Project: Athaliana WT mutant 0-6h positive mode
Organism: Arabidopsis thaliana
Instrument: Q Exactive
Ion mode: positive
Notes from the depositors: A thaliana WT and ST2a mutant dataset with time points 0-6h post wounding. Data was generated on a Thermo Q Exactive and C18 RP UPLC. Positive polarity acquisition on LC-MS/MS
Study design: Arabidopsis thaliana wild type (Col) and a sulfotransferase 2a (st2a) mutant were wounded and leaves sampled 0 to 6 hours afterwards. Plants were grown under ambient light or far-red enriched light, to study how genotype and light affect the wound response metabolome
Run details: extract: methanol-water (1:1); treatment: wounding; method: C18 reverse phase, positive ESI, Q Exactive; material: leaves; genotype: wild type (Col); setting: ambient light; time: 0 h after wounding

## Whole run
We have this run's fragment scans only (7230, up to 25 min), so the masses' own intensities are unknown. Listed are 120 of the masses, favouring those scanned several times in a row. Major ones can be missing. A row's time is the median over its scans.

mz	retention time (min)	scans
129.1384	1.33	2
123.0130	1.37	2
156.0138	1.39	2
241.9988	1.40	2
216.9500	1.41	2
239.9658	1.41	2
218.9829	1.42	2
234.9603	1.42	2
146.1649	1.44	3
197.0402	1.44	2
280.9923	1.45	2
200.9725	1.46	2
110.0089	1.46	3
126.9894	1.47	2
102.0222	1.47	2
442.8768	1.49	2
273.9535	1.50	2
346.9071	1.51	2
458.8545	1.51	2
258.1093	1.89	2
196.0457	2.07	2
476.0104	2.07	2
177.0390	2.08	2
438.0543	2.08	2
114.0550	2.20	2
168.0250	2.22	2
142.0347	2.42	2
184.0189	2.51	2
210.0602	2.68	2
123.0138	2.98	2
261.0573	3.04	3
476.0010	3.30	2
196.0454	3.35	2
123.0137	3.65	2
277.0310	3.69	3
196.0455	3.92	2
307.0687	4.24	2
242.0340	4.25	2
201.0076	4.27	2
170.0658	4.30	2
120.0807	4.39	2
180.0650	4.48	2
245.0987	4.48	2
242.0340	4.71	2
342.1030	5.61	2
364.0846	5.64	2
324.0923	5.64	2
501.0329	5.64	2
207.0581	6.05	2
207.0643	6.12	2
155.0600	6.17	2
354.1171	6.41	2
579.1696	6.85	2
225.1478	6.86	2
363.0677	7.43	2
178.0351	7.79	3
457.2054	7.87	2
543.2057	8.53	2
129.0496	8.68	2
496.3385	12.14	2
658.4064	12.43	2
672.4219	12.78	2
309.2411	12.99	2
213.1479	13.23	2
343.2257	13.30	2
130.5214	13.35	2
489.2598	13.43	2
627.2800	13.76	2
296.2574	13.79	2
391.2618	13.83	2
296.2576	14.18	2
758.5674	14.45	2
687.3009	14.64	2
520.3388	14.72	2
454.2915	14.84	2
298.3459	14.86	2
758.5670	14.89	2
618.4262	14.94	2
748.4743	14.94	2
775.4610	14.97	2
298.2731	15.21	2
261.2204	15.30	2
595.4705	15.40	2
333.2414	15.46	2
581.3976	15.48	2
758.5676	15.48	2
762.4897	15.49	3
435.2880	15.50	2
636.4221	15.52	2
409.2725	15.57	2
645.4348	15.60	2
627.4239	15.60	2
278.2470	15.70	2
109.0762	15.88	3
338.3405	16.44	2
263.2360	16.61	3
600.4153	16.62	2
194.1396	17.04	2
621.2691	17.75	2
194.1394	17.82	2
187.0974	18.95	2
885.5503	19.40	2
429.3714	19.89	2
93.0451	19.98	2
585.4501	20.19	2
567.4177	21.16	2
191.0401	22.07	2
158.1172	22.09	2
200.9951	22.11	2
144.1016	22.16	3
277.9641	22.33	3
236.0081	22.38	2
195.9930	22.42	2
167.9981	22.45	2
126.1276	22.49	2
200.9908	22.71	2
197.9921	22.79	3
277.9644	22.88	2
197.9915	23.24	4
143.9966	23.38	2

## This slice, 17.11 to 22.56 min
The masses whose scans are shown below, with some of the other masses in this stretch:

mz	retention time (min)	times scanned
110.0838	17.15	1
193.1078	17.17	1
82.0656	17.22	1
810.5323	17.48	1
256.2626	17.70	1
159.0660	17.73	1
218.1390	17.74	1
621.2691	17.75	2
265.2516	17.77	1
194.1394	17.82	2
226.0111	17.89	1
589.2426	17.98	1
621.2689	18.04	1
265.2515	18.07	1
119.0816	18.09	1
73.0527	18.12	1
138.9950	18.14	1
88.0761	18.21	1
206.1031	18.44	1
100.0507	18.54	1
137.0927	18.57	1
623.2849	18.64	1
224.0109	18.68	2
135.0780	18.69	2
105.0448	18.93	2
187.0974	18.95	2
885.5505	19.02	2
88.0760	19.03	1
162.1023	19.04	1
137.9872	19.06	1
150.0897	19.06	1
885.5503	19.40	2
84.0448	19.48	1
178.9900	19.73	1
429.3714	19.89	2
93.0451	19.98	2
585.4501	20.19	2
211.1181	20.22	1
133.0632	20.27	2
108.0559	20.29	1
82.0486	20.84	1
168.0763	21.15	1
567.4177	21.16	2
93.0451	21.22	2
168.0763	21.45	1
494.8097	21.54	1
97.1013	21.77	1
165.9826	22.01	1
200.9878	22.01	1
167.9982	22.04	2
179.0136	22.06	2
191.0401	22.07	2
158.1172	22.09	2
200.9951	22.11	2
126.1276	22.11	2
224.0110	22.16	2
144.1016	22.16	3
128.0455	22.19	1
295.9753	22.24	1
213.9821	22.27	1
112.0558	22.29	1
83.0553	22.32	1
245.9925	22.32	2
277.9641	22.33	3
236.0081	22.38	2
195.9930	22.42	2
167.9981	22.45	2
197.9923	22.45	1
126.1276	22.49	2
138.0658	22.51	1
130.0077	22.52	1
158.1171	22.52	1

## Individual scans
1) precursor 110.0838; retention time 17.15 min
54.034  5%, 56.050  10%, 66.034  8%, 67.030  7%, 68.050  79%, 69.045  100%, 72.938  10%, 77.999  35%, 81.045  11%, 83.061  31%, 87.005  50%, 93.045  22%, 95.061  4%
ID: Small ions: 83.061 C4H7N2+, 81.045 C4H5N2+, 69.045 C3H5N2+, 68.050 C4H6N+, 67.030 C3H3N2+, 66.034 C4H4N+, 56.050 C3H6N+, 54.034 C3H4N+. No formula scored well. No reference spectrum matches.

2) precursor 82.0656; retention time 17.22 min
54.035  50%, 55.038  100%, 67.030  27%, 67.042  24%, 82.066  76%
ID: Likely formula C5H7N ([M+H]+, ion C5H8N+).

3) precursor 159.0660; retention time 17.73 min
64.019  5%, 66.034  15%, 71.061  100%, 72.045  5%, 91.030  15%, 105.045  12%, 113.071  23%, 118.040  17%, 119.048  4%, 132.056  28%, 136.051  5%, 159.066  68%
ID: Likely formula C8H6N4 ([M+H]+, ion C8H7N4+).

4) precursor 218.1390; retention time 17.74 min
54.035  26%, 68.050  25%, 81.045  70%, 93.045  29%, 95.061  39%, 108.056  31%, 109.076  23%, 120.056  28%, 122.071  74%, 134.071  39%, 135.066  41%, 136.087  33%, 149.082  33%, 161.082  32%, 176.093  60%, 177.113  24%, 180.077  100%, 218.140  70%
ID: Ion formula C11H16N5+; adduct and structure open. This ion alone may not settle the call. (p = 0.94).
Annotated peaks:
54.035 C3H4N+ loss of C8H12N4
68.050 C4H6N+ loss of C7H10N4
81.045 C4H5N2+ loss of C7H11N3
93.045 C5H5N2+ loss of C6H11N3
95.061 C5H7N2+ loss of C6H9N3
108.056 C5H6N3+ loss of C6H10N2
109.076 C6H9N2+ loss of C5H7N3
120.056 C6H6N3+ loss of C5H10N2
122.071 C6H8N3+ loss of C5H8N2
134.071 C7H8N3+ loss of C4H8N2
135.066 C6H7N4+ loss of C5H9N
136.087 C7H10N3+ loss of C4H6N2
149.082 C7H9N4+ loss of C4H7N
161.082 C8H9N4+ loss of C3H7N
176.093 C8H10N5+ loss of C3H6
218.140 C11H16N5+ (precursor)

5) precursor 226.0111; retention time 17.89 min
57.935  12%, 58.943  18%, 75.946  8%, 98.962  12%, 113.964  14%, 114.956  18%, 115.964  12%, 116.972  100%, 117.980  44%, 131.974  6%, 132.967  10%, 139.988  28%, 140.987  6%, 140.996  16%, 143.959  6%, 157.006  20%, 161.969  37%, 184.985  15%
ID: Reads as inorganic or metal-containing ion. (p = 0.80)

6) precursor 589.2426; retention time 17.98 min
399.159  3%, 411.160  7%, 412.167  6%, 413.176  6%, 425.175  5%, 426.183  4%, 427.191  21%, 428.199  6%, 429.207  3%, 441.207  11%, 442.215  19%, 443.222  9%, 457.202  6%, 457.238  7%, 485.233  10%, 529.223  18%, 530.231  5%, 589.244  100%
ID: Ion formula probably C35H33N4O5+. This ion alone may not settle the call. (p = 0.59).
Annotated peaks:
412.167 C25H22N3O3+ loss of C10H11NO2
425.175 C28H25O4+ loss of C7H8N4O
426.183 C26H24N3O3+ loss of C9H9NO2
429.207 C28H29O4+ loss of C7H4N4O
442.215 C27H28N3O3+ loss of C8H5NO2
529.223 C33H29N4O3+ loss of C2H4O2
530.231 C33H30N4O3+•
589.244 C35H33N4O5+ (precursor)

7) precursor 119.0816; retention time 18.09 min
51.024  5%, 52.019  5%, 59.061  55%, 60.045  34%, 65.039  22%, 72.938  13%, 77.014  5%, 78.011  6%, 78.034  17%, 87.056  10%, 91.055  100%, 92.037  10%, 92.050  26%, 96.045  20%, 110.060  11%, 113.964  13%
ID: Ion formula probably C4H11N2O2+. The call may need more than this one scan.

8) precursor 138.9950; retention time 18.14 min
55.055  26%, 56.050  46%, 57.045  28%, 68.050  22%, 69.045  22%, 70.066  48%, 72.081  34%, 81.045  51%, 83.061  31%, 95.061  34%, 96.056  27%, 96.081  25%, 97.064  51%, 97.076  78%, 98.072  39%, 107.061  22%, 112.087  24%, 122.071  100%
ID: No formula scored well. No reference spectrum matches.

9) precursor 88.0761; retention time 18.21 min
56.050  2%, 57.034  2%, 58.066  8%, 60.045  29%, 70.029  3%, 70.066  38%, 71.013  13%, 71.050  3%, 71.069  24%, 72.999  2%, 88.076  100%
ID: Precursor loses H2O to 70.066, C2H4 to 60.045, CH2O to 58.066. Small ions: 71.050 C4H7O+, 70.066 C4H8N+, 60.045 C2H6NO+, 58.066 C3H8N+, 56.050 C3H6N+. No formula scored well. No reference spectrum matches.

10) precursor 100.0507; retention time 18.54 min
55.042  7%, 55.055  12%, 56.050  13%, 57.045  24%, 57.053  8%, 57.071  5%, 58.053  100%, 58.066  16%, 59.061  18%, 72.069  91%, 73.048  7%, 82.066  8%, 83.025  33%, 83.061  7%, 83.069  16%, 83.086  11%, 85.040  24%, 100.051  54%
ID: Precursor loses NH3 to 83.025, HNCO to 57.045. Small ions: 85.040 C3H5N2O+, 83.025 C3H3N2O+, 57.045 C2H5N2+, 56.050 C3H6N+, 55.055 C4H7+. No formula scored well. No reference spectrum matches.

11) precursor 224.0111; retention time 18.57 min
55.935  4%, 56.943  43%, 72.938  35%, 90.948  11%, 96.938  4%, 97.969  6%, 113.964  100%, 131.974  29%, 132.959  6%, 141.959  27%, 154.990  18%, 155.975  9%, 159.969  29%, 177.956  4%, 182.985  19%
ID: Reads as inorganic or metal-containing ion. (p = 0.80)

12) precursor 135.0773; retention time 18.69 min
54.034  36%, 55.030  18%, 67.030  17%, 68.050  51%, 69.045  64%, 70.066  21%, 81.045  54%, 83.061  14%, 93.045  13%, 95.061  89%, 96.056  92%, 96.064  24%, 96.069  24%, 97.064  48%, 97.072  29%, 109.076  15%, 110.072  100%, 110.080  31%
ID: Precursor loses 3 H2O to 81.045. Small ions: 83.061 C4H7N2+, 70.066 C4H8N+, 69.045 C3H5N2+, 68.050 C4H6N+. No formula scored well. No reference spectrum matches.

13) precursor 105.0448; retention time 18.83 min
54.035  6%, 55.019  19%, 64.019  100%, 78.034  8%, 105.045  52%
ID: Ion formula probably C6H5N2+. May be an in-source fragment. (p = 0.89).
Annotated peaks:
64.019 C4H2N+ loss of C2H3N
78.034 C5H4N+ loss of HCN
105.045 C6H5N2+ (precursor)

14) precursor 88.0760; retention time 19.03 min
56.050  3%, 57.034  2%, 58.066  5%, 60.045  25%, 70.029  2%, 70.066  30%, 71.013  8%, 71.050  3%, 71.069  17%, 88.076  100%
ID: Precursor loses H2O to 70.066, C2H4 to 60.045, CH2O to 58.066. Small ions: 71.050 C4H7O+, 70.066 C4H8N+, 60.045 C2H6NO+, 58.066 C3H8N+, 57.034 C3H5O+, 56.050 C3H6N+. No formula scored well. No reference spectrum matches.

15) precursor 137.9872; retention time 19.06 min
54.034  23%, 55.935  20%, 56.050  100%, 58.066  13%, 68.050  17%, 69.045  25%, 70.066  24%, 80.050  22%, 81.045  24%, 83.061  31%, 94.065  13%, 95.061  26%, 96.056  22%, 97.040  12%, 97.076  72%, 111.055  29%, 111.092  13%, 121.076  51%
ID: No formula scored well. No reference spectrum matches.

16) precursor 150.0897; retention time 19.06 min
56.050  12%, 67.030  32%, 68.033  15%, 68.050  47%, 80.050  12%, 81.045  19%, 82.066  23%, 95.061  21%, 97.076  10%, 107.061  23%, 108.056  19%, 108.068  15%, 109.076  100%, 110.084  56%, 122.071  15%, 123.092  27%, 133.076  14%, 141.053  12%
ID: Small ions: 122.071 C6H8N3+, 109.076 C6H9N2+, 108.056 C5H6N3+, 107.061 C6H7N2+, 97.076 C5H9N2+, 95.061 C5H7N2+, 82.066 C5H8N+, 81.045 C4H5N2+, 80.050 C5H6N+, 68.050 C4H6N+, 56.050 C3H6N+. No formula scored well. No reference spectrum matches.

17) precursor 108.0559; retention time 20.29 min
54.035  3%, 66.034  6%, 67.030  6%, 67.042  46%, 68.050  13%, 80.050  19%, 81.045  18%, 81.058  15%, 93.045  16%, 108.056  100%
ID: Likely formula C5H5N3 ([M+H]+, ion C5H6N3+). (p = 0.94).
Candidates for C5H5N3 [M+H]+, with the chance of each:
1,4-diazepin-5-imine, N=c1ccnccn1: 0.19
not listed: 0.81
Annotated peaks:
54.035 C3H4N+ loss of C2H2N2
66.034 C4H4N+ loss of CH2N2
67.030 C3H3N2+ loss of C2H3N
68.050 C4H6N+ loss of CN2
81.045 C4H5N2+ loss of HCN
108.056 C5H6N3+ (precursor)

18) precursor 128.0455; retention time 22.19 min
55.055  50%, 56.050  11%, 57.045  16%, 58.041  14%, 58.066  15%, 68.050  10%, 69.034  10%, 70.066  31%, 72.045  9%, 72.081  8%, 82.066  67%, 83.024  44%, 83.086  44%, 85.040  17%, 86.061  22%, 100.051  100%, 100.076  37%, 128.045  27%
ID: Ion formula probably C4H6N3O2+.

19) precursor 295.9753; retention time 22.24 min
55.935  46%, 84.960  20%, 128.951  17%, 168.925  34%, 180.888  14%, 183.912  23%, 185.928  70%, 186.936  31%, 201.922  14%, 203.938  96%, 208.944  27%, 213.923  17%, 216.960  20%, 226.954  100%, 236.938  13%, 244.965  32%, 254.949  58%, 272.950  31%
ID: Reads as inorganic or metal-containing ion. (p = 0.80)

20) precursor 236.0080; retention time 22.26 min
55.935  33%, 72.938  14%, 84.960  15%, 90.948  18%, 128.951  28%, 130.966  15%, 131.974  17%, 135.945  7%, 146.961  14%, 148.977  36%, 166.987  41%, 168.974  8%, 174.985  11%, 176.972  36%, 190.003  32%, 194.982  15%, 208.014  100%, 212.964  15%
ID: Reads as inorganic or metal-containing ion. (p = 0.80)

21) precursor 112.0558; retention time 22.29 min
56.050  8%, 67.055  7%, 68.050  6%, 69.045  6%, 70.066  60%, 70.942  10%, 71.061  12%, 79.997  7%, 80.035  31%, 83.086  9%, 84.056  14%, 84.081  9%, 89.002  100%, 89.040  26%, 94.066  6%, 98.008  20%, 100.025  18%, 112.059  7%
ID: No formula scored well. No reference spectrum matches.

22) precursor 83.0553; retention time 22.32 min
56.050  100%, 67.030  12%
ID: No formula scored well. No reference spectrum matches.

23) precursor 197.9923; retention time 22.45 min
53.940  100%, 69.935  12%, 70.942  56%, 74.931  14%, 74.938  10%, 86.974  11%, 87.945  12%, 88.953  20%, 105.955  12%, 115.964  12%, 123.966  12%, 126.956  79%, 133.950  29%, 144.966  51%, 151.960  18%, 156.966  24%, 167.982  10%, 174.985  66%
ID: Reads as inorganic or metal-containing ion. (p = 0.80)

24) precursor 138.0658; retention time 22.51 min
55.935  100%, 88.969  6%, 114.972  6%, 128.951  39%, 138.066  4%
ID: Ion formula C6H8N3O+; adduct and structure open. This scan alone may not settle the call. Some main peaks are unassigned, so the spectrum may be mixed.

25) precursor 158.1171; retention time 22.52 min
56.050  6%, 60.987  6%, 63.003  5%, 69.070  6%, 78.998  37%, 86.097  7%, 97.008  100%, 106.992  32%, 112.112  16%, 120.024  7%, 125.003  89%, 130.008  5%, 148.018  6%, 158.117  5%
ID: Ion formula probably C8H16NO2+. Some main peaks are unassigned, so the spectrum may be mixed.

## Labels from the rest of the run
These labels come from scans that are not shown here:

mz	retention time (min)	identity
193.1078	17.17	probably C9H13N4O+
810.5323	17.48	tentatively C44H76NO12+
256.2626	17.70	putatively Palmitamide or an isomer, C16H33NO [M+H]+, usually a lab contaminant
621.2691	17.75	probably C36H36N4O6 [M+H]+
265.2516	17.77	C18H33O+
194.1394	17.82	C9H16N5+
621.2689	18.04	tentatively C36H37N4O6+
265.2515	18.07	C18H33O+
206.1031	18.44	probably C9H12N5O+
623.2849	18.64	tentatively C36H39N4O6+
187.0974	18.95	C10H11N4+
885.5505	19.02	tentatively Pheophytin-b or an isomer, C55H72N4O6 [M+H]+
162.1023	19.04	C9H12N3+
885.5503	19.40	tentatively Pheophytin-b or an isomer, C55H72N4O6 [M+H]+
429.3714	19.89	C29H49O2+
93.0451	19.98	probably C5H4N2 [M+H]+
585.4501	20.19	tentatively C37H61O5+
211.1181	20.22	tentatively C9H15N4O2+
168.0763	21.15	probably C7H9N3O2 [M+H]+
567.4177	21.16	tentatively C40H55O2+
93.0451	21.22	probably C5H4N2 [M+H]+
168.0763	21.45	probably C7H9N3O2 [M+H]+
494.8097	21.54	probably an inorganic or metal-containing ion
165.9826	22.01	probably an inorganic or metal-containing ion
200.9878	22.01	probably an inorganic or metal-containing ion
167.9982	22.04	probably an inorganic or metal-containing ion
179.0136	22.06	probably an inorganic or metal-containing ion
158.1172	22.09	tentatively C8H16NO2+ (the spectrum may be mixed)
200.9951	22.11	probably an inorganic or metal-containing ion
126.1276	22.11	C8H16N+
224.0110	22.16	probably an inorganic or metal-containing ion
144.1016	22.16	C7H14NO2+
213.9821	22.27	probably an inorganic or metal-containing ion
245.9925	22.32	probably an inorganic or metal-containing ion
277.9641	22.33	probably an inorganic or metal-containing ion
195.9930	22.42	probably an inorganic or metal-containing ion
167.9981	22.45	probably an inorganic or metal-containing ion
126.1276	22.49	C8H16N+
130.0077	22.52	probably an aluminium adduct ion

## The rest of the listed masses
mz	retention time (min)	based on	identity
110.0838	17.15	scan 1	no label
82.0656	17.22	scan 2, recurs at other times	probably C5H7N [M+H]+ (perhaps background, or a peak's tail)
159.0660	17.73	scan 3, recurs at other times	probably C8H6N4 [M+H]+ (perhaps background, or a peak's tail)
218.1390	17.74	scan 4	probably C11H16N5+
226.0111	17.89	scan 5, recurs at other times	probably an inorganic or metal-containing ion (perhaps background, or a peak's tail)
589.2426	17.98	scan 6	tentatively C35H33N4O5+
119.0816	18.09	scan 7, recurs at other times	tentatively C4H11N2O2+ (perhaps background, or a peak's tail)
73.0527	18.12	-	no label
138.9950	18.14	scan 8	no label
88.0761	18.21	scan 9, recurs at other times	no label (perhaps background, or a peak's tail)
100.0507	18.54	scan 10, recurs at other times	no label (perhaps background, or a peak's tail)
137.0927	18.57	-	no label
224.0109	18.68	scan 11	probably an inorganic or metal-containing ion
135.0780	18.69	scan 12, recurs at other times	no label (perhaps background, or a peak's tail)
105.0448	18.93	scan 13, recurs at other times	tentatively C6H5N2+ (perhaps background, or a peak's tail)
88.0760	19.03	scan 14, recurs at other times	no label (perhaps background, or a peak's tail)
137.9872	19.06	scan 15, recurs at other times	no label (perhaps background, or a peak's tail)
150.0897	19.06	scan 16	no label
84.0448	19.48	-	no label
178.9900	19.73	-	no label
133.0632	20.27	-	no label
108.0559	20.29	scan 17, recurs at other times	probably C5H5N3 [M+H]+ (perhaps background, or a peak's tail)
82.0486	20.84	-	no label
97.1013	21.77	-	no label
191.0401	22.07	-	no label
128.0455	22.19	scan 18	tentatively C4H6N3O2+
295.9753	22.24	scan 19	probably an inorganic or metal-containing ion
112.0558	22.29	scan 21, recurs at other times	no label (perhaps background, or a peak's tail)
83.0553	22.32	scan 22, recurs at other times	no label (perhaps background, or a peak's tail)
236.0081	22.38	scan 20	probably an inorganic or metal-containing ion
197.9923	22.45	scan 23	probably an inorganic or metal-containing ion
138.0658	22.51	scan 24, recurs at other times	probably C6H8N3O+ (the spectrum may be mixed) (perhaps background, or a peak's tail)
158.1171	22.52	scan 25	tentatively C8H16NO2+ (the spectrum may be mixed)